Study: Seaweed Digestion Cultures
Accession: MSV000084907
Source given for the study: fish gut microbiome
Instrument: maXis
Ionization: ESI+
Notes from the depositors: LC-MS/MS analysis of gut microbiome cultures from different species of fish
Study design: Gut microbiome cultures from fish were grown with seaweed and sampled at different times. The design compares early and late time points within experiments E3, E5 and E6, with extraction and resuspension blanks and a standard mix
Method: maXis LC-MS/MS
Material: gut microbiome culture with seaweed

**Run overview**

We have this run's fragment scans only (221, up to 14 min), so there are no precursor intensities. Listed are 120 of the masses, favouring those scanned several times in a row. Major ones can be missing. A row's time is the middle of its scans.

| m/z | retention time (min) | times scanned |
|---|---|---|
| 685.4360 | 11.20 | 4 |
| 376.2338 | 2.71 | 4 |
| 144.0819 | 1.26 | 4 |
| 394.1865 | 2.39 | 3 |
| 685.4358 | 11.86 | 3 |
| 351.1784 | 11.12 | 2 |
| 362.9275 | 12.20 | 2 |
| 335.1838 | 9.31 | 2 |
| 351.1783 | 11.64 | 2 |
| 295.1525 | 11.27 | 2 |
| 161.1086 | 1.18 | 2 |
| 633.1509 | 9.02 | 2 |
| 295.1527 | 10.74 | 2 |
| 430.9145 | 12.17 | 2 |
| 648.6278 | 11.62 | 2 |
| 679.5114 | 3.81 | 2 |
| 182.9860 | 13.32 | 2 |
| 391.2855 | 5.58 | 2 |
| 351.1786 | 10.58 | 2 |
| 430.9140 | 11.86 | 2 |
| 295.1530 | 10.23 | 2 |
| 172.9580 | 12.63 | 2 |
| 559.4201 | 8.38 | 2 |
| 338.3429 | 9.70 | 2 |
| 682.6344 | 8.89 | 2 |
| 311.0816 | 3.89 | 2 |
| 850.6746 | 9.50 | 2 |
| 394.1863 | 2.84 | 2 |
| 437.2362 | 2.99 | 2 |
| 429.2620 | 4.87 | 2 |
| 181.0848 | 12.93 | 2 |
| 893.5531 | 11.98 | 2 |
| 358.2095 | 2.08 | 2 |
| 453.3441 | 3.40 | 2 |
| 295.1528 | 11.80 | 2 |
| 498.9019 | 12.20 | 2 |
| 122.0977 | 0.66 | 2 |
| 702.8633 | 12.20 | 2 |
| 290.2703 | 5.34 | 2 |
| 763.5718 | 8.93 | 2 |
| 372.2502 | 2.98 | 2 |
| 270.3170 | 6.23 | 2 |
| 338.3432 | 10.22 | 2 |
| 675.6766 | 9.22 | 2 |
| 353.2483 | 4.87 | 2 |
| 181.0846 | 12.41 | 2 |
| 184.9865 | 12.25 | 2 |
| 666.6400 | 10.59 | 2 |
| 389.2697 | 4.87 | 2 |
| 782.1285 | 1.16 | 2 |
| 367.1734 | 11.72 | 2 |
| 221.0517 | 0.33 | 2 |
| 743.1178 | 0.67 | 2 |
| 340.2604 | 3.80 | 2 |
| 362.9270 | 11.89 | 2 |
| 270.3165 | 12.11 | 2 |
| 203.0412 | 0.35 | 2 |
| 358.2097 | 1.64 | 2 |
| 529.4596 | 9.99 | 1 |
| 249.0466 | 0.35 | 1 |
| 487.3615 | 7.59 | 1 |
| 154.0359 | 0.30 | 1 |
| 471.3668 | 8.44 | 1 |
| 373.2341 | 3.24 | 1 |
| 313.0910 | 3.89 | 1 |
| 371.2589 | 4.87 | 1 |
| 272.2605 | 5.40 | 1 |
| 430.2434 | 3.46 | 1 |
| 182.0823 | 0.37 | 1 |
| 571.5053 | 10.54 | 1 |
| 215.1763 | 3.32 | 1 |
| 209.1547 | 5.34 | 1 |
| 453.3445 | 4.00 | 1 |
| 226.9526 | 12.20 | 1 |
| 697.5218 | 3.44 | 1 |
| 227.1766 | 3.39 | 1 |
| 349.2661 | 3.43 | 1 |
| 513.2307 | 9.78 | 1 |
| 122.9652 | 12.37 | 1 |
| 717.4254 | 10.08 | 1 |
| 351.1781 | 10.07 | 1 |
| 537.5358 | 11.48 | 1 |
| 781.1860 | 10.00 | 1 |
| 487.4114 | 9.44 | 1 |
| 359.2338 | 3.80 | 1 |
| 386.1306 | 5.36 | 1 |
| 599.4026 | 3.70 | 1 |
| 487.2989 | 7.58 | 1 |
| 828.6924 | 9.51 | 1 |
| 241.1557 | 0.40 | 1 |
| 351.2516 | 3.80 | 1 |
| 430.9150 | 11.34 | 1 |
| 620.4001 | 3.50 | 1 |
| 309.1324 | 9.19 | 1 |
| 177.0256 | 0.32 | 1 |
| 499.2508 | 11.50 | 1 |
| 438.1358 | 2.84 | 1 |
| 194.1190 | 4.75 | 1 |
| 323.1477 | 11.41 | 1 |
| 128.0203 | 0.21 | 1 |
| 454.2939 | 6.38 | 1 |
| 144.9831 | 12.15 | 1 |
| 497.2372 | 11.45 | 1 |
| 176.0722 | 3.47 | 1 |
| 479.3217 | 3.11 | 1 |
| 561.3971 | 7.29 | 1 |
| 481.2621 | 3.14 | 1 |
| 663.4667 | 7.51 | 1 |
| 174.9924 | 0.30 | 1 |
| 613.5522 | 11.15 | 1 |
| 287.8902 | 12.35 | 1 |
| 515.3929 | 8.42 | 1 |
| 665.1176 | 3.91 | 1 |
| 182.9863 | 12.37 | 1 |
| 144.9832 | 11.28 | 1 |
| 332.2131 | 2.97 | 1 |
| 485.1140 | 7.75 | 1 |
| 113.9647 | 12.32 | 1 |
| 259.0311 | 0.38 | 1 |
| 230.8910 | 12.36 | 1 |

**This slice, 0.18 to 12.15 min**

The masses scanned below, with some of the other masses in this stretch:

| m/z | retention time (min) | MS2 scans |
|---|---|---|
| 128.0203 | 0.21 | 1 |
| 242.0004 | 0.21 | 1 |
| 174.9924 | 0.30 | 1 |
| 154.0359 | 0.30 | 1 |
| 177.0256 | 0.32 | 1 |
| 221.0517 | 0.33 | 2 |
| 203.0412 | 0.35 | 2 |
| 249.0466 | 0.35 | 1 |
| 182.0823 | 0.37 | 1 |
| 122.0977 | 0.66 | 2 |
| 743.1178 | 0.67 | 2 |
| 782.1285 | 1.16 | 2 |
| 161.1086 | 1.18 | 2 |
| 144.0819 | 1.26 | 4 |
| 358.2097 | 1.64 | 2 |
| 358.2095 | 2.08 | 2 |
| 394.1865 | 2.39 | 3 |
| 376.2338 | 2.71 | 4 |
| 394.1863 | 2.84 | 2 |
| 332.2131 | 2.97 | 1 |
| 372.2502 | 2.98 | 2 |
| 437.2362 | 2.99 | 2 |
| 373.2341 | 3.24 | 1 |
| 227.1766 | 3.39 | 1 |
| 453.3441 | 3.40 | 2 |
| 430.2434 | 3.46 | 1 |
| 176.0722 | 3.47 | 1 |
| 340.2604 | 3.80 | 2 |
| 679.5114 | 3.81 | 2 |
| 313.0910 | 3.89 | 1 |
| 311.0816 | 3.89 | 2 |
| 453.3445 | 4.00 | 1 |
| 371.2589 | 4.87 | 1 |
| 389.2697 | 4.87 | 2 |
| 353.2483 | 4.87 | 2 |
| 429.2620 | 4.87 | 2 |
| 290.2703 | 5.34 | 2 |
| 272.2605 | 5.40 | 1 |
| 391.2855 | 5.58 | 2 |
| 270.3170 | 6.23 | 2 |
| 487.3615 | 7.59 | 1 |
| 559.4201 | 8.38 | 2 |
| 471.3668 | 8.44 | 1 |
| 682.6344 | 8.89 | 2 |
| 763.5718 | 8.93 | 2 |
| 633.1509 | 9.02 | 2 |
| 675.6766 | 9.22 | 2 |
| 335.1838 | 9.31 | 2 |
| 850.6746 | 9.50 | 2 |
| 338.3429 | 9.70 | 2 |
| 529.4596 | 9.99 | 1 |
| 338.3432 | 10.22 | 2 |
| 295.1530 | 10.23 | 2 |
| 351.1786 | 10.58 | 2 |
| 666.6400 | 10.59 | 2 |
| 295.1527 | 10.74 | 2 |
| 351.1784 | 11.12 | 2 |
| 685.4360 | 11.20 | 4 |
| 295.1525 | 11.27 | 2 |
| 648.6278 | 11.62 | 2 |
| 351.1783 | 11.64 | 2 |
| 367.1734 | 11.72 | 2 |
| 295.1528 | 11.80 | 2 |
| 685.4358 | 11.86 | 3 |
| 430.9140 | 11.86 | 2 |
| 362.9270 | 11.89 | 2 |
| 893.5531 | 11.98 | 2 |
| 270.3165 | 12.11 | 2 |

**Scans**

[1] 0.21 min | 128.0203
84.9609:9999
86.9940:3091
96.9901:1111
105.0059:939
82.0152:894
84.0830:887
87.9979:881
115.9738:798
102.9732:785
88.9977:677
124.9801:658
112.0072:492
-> Likely inorganic or metal-containing ion. A better scan would help confirm this.

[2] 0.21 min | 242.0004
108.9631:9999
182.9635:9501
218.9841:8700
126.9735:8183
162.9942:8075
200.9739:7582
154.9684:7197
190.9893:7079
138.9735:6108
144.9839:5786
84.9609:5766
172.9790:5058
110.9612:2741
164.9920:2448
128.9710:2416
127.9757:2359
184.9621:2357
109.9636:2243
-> Likely inorganic or metal-containing ion.

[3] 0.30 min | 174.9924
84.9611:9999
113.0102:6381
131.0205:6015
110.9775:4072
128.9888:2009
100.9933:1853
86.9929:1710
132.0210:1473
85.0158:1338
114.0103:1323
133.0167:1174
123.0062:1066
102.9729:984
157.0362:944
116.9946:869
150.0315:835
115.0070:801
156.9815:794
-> Likely inorganic or metal-containing ion. A better scan would help confirm this.

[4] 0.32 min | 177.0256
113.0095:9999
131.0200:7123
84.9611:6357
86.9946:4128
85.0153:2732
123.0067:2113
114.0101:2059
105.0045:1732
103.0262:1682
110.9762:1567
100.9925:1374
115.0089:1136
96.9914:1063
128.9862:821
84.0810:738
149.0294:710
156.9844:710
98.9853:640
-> Precursor loses CH2O2 to 131.0200, CH2O2 + H2O to 113.0095, C2H2O3 to 103.0262. No confident formula. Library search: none.

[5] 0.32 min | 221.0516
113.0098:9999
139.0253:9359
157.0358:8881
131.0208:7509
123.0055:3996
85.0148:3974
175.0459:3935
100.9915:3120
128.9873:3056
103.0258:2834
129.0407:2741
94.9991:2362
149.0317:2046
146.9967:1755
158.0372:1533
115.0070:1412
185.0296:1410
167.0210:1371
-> Precursor loses CH2O2 to 175.0459, 3 H2O to 167.0210, CH2O2 + H2O to 157.0358. No confident formula. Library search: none.

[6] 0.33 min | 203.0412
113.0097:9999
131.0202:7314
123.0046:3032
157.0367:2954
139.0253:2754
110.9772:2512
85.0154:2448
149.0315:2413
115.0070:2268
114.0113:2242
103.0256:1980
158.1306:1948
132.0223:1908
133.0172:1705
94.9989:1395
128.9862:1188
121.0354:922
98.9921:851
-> Precursor loses CH2O2 to 157.0367, CH2O2 + H2O to 139.0253. Ranked ion formulas (unconfirmed): C5H7N4O5+ 0.69. The first would be C5H6N4O5 as [M+H]+. Under C5H7N4O5+: peaks explained: 157.0367 C4H5N4O3+, 139.0253 C4H3N4O2+. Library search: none.

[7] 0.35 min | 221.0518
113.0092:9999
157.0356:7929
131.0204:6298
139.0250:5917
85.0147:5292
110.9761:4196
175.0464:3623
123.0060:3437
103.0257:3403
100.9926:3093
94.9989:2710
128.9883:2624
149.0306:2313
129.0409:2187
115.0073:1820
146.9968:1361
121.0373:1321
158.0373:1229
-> Precursor loses CH2O2 to 175.0464, CH2O2 + H2O to 157.0356. No confident formula. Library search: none.

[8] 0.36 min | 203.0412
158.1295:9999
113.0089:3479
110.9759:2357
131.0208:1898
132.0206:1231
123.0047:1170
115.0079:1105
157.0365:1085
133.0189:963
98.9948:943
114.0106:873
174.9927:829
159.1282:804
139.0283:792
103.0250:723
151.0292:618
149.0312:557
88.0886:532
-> Precursor loses CH2O2 to 157.0365. No confident formula. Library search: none.

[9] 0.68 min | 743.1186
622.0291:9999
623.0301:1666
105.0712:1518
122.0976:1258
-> Low-mass fragments fit 122.0976 C8H12N+, 105.0712 C8H9+. No confident formula. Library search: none.

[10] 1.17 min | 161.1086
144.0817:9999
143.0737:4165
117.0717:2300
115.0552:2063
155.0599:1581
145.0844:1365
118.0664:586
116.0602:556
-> Likely Tryptamine, NCCc1c[nH]c2ccccc12 (C10H12N2, [M+H]+). Likely class: Indoles and derivatives.
Peak assignments: 115.0552 = C9H7+ loss of CH6N2 | 117.0717 = C9H9+ loss of CH4N2 | 118.0664 = C8H8N+ loss of C2H5N | 144.0817 = C10H10N+ loss of NH3
Structure candidates for C10H12N2 [M+H]+, most likely first: Tryptamine, NCCc1c[nH]c2ccccc12, p=83% | none of these, p=17%

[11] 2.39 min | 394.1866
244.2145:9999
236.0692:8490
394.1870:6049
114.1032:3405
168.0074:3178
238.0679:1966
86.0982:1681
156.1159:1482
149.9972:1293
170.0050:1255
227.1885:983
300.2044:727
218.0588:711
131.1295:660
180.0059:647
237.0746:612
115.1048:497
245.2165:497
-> Low-mass fragments fit 131.1295 C5H15N4+, 86.0982 C5H12N+. No confident formula. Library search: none.

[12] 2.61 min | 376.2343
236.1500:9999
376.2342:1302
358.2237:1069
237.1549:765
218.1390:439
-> A weak lead: LDGTS 8:1;O, C18H33NO7, [M+H]+.
Peak assignments: 218.1390 = C10H20NO4+ | 236.1500 = C10H22NO5+ | 358.2237 = C18H32NO6+ loss of H2O | 376.2342 = C18H34NO7+ precursor

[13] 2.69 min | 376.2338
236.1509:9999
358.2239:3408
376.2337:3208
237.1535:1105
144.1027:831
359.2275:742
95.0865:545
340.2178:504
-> A weak lead: LDGTS 8:1;O, C18H33NO7, [M+H]+.
Peak assignments: 95.0865 = C7H11+ | 144.1027 = C7H14NO2+ | 236.1509 = C10H22NO5+ | 358.2239 = C18H32NO6+ loss of H2O | 376.2337 = C18H34NO7+ precursor

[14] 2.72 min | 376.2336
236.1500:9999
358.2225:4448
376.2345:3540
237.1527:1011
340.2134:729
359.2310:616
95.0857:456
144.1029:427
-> A weak lead: LDGTS 8:1;O, C18H33NO7, [M+H]+.
Peak assignments: 95.0857 = C7H11+ | 144.1029 = C7H14NO2+ | 236.1500 = C10H22NO5+ | 340.2134 = C18H30NO5+ loss of 2 H2O | 358.2225 = C18H32NO6+ loss of H2O | 376.2345 = C18H34NO7+ precursor

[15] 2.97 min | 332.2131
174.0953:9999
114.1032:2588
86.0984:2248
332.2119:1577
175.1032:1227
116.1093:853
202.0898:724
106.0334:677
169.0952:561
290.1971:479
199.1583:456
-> Low-mass fragments fit 116.1093 C6H14NO+, 86.0984 C5H12N+. No confident formula. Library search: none.

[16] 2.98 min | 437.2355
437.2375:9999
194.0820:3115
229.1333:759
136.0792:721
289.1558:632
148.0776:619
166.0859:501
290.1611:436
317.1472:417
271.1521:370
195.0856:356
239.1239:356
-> Ion formula C18H38NaO10+; adduct and structure open. Another ion of the same compound would help confirm this.

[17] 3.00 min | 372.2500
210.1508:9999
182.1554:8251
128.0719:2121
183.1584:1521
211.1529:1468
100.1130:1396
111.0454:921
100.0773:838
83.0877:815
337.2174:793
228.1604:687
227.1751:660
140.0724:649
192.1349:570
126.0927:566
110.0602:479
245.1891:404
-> Tentative composition C18H34N3O5+.
Peak assignments: 100.0773 = C5H10NO+ | 100.1130 = C6H14N+ | 110.0602 = C6H8NO+ | 111.0454 = C6H7O2+ | 126.0927 = C7H12NO+ | 128.0719 = C6H10NO2+ | 140.0724 = C7H10NO2+ | 182.1554 = C11H20NO+ | 192.1349 = C7H18N3O3+ | 210.1508 = C12H20NO2+ | 227.1751 = C12H23N2O2+ | 228.1604 = C12H22NO3+ | 245.1891 = C12H25N2O3+ | 337.2174 = C18H29N2O4+ loss of H2O + NH3
Structure candidates for C18H33N3O5 [M+H]+, most likely first: NC(=O)CCCCC(=O)NCCCCCCNC(=O)CCCCC(=O)O (in silico), p=14% | none of these, p=86%

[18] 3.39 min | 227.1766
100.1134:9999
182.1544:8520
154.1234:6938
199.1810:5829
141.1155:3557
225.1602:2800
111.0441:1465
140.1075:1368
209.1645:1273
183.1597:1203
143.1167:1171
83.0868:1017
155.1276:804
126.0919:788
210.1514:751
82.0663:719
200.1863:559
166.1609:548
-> Tentatively 1,8-diazacyclotetradecane-2,7-dione, O=C1CCCCC(=O)NCCCCCCN1 (C12H22N2O2, [M+H]+).
Peak assignments: 82.0663 = C5H8N+ | 83.0868 = C6H11+ | 100.1134 = C6H14N+ | 111.0441 = C6H7O2+ | 126.0919 = C7H12NO+ | 140.1075 = C8H14NO+ loss of C4H9NO | 154.1234 = C9H16NO+ loss of C3H7NO | 166.1609 = C11H20N+ loss of CH3NO2 | 182.1544 = C11H20NO+ loss of CH3NO | 199.1810 = C11H23N2O+ loss of CO | 209.1645 = C12H21N2O+ loss of H2O | 210.1514 = C12H20NO2+ loss of NH3
Structure candidates for C12H22N2O2 [M+H]+, most likely first: 1,8-diazacyclotetradecane-2,7-dione, O=C1CCCCC(=O)NCCCCCCN1, p=58% | none of these, p=42%

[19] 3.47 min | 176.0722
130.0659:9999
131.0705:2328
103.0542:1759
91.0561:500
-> Tentative composition C10H10NO2+. A better scan would help confirm this.
Peak assignments: 91.0561 = C7H7+ loss of C3H3NO2 | 103.0542 = C8H7+ loss of C2H3NO2 | 130.0659 = C9H8N+ loss of CH2O2
Structure candidates for C10H9NO2 [M+H]+, most likely first: Indole-3-acetic acid, O=C(O)Cc1c[nH]c2ccccc12, p=45% | none of these, p=55%

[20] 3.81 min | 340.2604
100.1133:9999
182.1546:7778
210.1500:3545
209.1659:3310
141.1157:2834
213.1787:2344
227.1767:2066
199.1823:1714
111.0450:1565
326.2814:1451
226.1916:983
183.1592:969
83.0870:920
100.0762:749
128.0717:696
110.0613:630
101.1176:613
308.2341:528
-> Tentative composition C18H34N3O3+.
Peak assignments: 83.0870 = C6H11+ | 100.0762 = C5H10NO+ | 100.1133 = C6H14N+ | 110.0613 = C6H8NO+ | 111.0450 = C6H7O2+ | 128.0717 = C6H10NO2+ | 182.1546 = C11H20NO+ | 199.1823 = C11H23N2O+ | 209.1659 = C12H21N2O+ | 210.1500 = C12H20NO2+ | 226.1916 = C12H24N3O+ | 227.1767 = C12H23N2O2+ | 308.2341 = C17H30N3O2+ loss of CH4O
Structure candidates for C18H33N3O3 [M+H]+, most likely first: O=C1CCCCCNC(=O)CCCCC(=O)NCCCCCCN1 (in silico), p=23% | none of these, p=77%

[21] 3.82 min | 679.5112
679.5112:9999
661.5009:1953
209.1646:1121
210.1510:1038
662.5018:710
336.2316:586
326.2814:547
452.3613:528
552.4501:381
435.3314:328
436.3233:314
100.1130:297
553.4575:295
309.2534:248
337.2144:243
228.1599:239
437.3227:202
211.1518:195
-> Tentatively O=C1CCCCC(=O)NCCCCCCNC(=O)CCCCC(=O)NCCCCCCNC(=O)CCCCC(=O)NCCCCCCN1 (C36H66N6O6, [M+H]+).
Peak assignments: 100.1130 = C6H14N+ | 210.1510 = C12H20NO2+ | 326.2814 = C18H36N3O2+ | 435.3314 = C19H43N6O5+ | 436.3233 = C24H42N3O4+ | 452.3613 = C24H46N5O3+ | 552.4501 = C30H58N5O4+ | 553.4575 = C32H61N2O5+ | 661.5009 = C36H65N6O5+ loss of H2O | 679.5112 = C36H67N6O6+ precursor
Structure candidates for C36H66N6O6 [M+H]+, most likely first: O=C1CCCCC(=O)NCCCCCCNC(=O)CCCCC(=O)NCCCCCCNC(=O)CCCCC(=O)NCCCCCCN1, p=58% | none of these, p=42%

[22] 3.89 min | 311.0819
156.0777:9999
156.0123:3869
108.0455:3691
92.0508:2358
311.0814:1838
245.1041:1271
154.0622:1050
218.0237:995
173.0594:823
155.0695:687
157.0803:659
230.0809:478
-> Likely Sulfadimethoxine, COc1cc(NS(=O)(=O)c2ccc(N)cc2)nc(OC)n1 (C12H14N4O4S, [M+H]+). Likely class: Benzene and substituted derivatives.
Peak assignments: 92.0508 = C6H6N+ (piece *c1ccc(N)cc1) | 108.0455 = C6H6NO+ | 154.0622 = C6H8N3O2+ (piece *Nc1cc(OC)nc(OC)n1) | 156.0123 = C6H6NO2S+ (piece *S(=O)(=O)c1ccc(N)cc1) | 156.0777 = C6H10N3O2+ (piece *Nc1cc(OC)nc(OC)n1) | 218.0237 = C6H8N3O4S+ (piece *S(=O)(=O)Nc1cc(OC)nc(OC)n1) | 245.1041 = C12H13N4O2+ loss of H2O2S | 311.0814 = C12H15N4O4S+ precursor
Structure candidates for C12H14N4O4S [M+H]+, most likely first: Sulfadimethoxine, COc1cc(NS(=O)(=O)c2ccc(N)cc2)nc(OC)n1, p=79% | sulphamoprine, COc1cc(OC)nc(NS(=O)(=O)c2ccc(N)cc2)n1, p=9% | Sulfadoxine, COc1ncnc(NS(=O)(=O)c2ccc(N)cc2)c1OC, p=5% | none of these, p=7%

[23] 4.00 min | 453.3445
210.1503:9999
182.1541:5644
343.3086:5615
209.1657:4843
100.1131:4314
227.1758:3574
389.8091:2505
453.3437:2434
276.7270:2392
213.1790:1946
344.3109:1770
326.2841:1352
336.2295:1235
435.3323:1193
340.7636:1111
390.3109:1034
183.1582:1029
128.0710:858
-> Ion formula C24H45N4O4+; adduct and structure open.
Peak assignments: 100.1131 = C6H14N+ | 128.0710 = C6H10NO2+ | 209.1657 = C12H21N2O+ | 210.1503 = C12H20NO2+ | 227.1758 = C12H23N2O2+ | 336.2295 = C18H30N3O3+ | 343.3086 = C18H39N4O2+ | 390.3109 = C23H40N3O2+ loss of CH5NO2 | 435.3323 = C24H43N4O3+ loss of H2O | 453.3437 = C24H45N4O4+ precursor

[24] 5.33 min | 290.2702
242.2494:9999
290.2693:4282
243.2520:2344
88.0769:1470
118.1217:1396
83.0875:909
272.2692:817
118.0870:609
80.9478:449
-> Likely formula C16H35NO3 ([M+H]+, ion C16H36NO3+).
Peak assignments: 83.0875 = C6H11+ | 88.0769 = C4H10NO+ | 118.0870 = C5H12NO2+ | 242.2494 = C15H32NO+ loss of CH4O2 | 290.2693 = C16H36NO3+ precursor
Structure candidates for C16H35NO3 [M+H]+, most likely first: N,N-bis(2-hydroxyethyl)dodecan-1-amine oxide, CCCCCCCCCCCC[N+]([O-])(CCO)CCO, p=46% | none of these, p=54%

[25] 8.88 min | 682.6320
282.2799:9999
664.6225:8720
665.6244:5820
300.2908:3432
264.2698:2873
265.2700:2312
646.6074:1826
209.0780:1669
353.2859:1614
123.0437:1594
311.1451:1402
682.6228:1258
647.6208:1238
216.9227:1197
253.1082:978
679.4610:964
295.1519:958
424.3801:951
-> Probably Cer 42:1;O4, C42H83NO5, as [M+H]+.

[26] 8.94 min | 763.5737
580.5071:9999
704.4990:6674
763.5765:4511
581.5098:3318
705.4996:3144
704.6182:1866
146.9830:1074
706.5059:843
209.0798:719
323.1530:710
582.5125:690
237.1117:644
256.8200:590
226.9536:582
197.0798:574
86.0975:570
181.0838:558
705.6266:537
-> Low-mass fragments fit 86.0975 C5H12N+. No confident formula. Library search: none. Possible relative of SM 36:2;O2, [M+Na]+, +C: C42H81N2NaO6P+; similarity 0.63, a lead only.

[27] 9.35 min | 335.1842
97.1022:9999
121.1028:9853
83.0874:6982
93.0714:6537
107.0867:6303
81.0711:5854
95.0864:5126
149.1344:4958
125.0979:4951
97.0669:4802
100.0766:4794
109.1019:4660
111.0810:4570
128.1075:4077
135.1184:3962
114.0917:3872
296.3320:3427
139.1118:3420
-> Low-mass fragments fit 149.1344 C11H17+, 135.1184 C10H15+, 121.1028 C9H13+, 109.1019 C8H13+, 107.0867 C8H11+, 97.1022 C7H13+, 97.0669 C6H9O+, 95.0864 C7H11+, 93.0714 C7H9+, 83.0874 C6H11+, 81.0711 C6H9+. No confident formula. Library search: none.

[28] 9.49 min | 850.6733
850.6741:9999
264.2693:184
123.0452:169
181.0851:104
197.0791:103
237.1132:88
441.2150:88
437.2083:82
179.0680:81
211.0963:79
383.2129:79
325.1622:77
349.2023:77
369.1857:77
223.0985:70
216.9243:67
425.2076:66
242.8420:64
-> Probably HexCer 42:1;O3, C48H93NO9, as [M+Na]+. Another ion of the same compound would help confirm this.
Peak assignments: 123.0452 = C7H7O2+ | 179.0680 = C8H12NaO3+ | 181.0851 = C8H14NaO3+ | 197.0791 = C8H14NaO4+ | 223.0985 = C12H15O4+ | 850.6741 = C48H93NNaO9+ precursor

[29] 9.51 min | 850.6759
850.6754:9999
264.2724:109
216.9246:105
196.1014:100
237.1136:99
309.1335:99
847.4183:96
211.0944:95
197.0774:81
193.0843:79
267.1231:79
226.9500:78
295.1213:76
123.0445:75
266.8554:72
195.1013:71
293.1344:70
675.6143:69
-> Ion formula C48H93NNaO9+; adduct and structure open. Another ion of the same compound would help confirm this.

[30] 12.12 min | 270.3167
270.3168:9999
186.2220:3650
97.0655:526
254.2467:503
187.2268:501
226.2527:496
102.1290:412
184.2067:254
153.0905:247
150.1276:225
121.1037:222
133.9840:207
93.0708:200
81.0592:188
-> Ion formula C18H40N+; adduct and structure open. Likely class: Organonitrogen compounds.
Peak assignments: 102.1290 = C6H16N+ | 184.2067 = C12H26N+ loss of C6H14 | 186.2220 = C12H28N+ loss of C6H12 | 226.2527 = C15H32N+ loss of C3H8 | 270.3168 = C18H40N+ precursor

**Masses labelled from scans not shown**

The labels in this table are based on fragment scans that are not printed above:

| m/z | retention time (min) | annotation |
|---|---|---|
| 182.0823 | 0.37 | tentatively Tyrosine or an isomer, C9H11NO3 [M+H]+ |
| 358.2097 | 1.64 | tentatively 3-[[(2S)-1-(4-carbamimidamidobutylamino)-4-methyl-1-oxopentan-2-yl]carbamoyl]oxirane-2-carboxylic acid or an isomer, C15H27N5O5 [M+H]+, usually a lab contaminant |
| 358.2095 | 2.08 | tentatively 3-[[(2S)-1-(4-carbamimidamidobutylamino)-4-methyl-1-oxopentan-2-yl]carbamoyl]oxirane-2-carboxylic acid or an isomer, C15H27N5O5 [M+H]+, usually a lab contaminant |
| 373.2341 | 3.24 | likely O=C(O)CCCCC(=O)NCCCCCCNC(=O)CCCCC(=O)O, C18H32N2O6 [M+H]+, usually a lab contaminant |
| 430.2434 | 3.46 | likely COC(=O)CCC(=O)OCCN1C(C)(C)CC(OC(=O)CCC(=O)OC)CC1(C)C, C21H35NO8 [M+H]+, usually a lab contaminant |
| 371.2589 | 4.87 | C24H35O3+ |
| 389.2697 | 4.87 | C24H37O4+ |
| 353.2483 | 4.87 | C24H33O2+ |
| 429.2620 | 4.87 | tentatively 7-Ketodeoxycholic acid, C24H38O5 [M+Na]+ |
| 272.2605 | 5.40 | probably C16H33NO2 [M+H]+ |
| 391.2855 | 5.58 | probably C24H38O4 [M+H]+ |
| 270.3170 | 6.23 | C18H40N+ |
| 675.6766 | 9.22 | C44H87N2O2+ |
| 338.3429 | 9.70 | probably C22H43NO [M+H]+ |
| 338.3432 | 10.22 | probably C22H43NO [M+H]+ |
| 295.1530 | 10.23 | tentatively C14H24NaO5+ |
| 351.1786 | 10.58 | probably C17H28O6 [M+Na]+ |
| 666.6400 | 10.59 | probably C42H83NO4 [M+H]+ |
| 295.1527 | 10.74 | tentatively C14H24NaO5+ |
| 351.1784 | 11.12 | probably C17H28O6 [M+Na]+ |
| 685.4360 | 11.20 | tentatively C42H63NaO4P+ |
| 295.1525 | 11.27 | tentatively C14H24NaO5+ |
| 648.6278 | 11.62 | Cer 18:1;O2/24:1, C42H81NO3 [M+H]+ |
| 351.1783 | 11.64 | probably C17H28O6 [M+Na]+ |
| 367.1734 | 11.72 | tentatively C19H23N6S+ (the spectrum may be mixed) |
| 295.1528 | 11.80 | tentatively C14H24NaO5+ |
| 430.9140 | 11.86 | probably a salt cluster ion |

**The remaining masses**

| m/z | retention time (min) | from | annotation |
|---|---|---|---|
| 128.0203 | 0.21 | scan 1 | probably an inorganic or metal-containing ion |
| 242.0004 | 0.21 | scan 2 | probably an inorganic or metal-containing ion |
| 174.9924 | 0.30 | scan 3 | probably an inorganic or metal-containing ion |
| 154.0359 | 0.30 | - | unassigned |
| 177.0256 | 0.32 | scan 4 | unassigned |
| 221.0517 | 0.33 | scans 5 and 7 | unassigned |
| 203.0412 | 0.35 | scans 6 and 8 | unassigned |
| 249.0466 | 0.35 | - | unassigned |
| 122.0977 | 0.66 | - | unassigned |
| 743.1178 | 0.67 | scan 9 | unassigned |
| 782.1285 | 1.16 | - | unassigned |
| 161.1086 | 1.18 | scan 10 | likely Tryptamine, C10H12N2 [M+H]+ |
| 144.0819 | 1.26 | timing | probably [M+H-NH3]+ of the molecule that gives 161.1086 (likely Tryptamine) |
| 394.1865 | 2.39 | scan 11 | unassigned |
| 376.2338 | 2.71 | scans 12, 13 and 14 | tentatively LDGTS 8:1;O, C18H33NO7 [M+H]+ |
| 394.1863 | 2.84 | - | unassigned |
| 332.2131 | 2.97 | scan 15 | unassigned |
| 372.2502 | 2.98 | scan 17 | tentatively C18H34N3O5+ |
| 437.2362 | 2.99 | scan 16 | probably C18H38NaO10+ |
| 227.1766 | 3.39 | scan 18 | tentatively 1,8-diazacyclotetradecane-2,7-dione, C12H22N2O2 [M+H]+, usually a lab contaminant |
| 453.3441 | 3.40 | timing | probably [2M+H]+ of the molecule that gives 227.1766 (tentatively 1,8-diazacyclotetradecane-2,7-dione), usually a lab contaminant |
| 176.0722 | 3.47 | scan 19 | tentatively C10H10NO2+ |
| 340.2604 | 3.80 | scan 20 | tentatively C18H34N3O3+ |
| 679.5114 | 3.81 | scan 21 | tentatively O=C1CCCCC(=O)NCCCCCCNC(=O)CCCCC(=O)NCCCCCCNC(=O)CCCCC(=O)NCCCCCCN1, C36H66N6O6 [M+H]+, usually a lab contaminant |
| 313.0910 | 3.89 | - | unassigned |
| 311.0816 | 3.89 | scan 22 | likely Sulfadimethoxine, C12H14N4O4S [M+H]+, often an added standard |
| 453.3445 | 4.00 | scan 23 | C24H45N4O4+ |
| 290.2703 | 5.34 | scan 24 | probably C16H35NO3 [M+H]+ |
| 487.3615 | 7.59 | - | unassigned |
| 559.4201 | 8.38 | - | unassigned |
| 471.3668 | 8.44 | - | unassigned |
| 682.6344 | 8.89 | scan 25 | likely Cer 42:1;O4, C42H83NO5 [M+H]+ |
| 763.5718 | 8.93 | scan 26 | unassigned |
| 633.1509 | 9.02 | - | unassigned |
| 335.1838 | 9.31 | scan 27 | unassigned |
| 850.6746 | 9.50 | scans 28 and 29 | likely HexCer 42:1;O3, C48H93NO9 [M+Na]+ |
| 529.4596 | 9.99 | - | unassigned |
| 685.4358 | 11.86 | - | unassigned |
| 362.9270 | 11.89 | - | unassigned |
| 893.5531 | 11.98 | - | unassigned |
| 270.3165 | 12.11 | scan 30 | C18H40N+ |

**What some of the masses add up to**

- At 1.18 min, 2 masses probably come from one molecule, likely Tryptamine (C10H12N2): 161.1086 [M+H]+ and 144.0819 [M+H-NH3]+.
- At 3.39 min, 2 masses probably come from one molecule, tentatively 1,8-diazacyclotetradecane-2,7-dione (C12H22N2O2), usually a lab contaminant: 227.1766 [M+H]+ and 453.3441 [2M+H]+.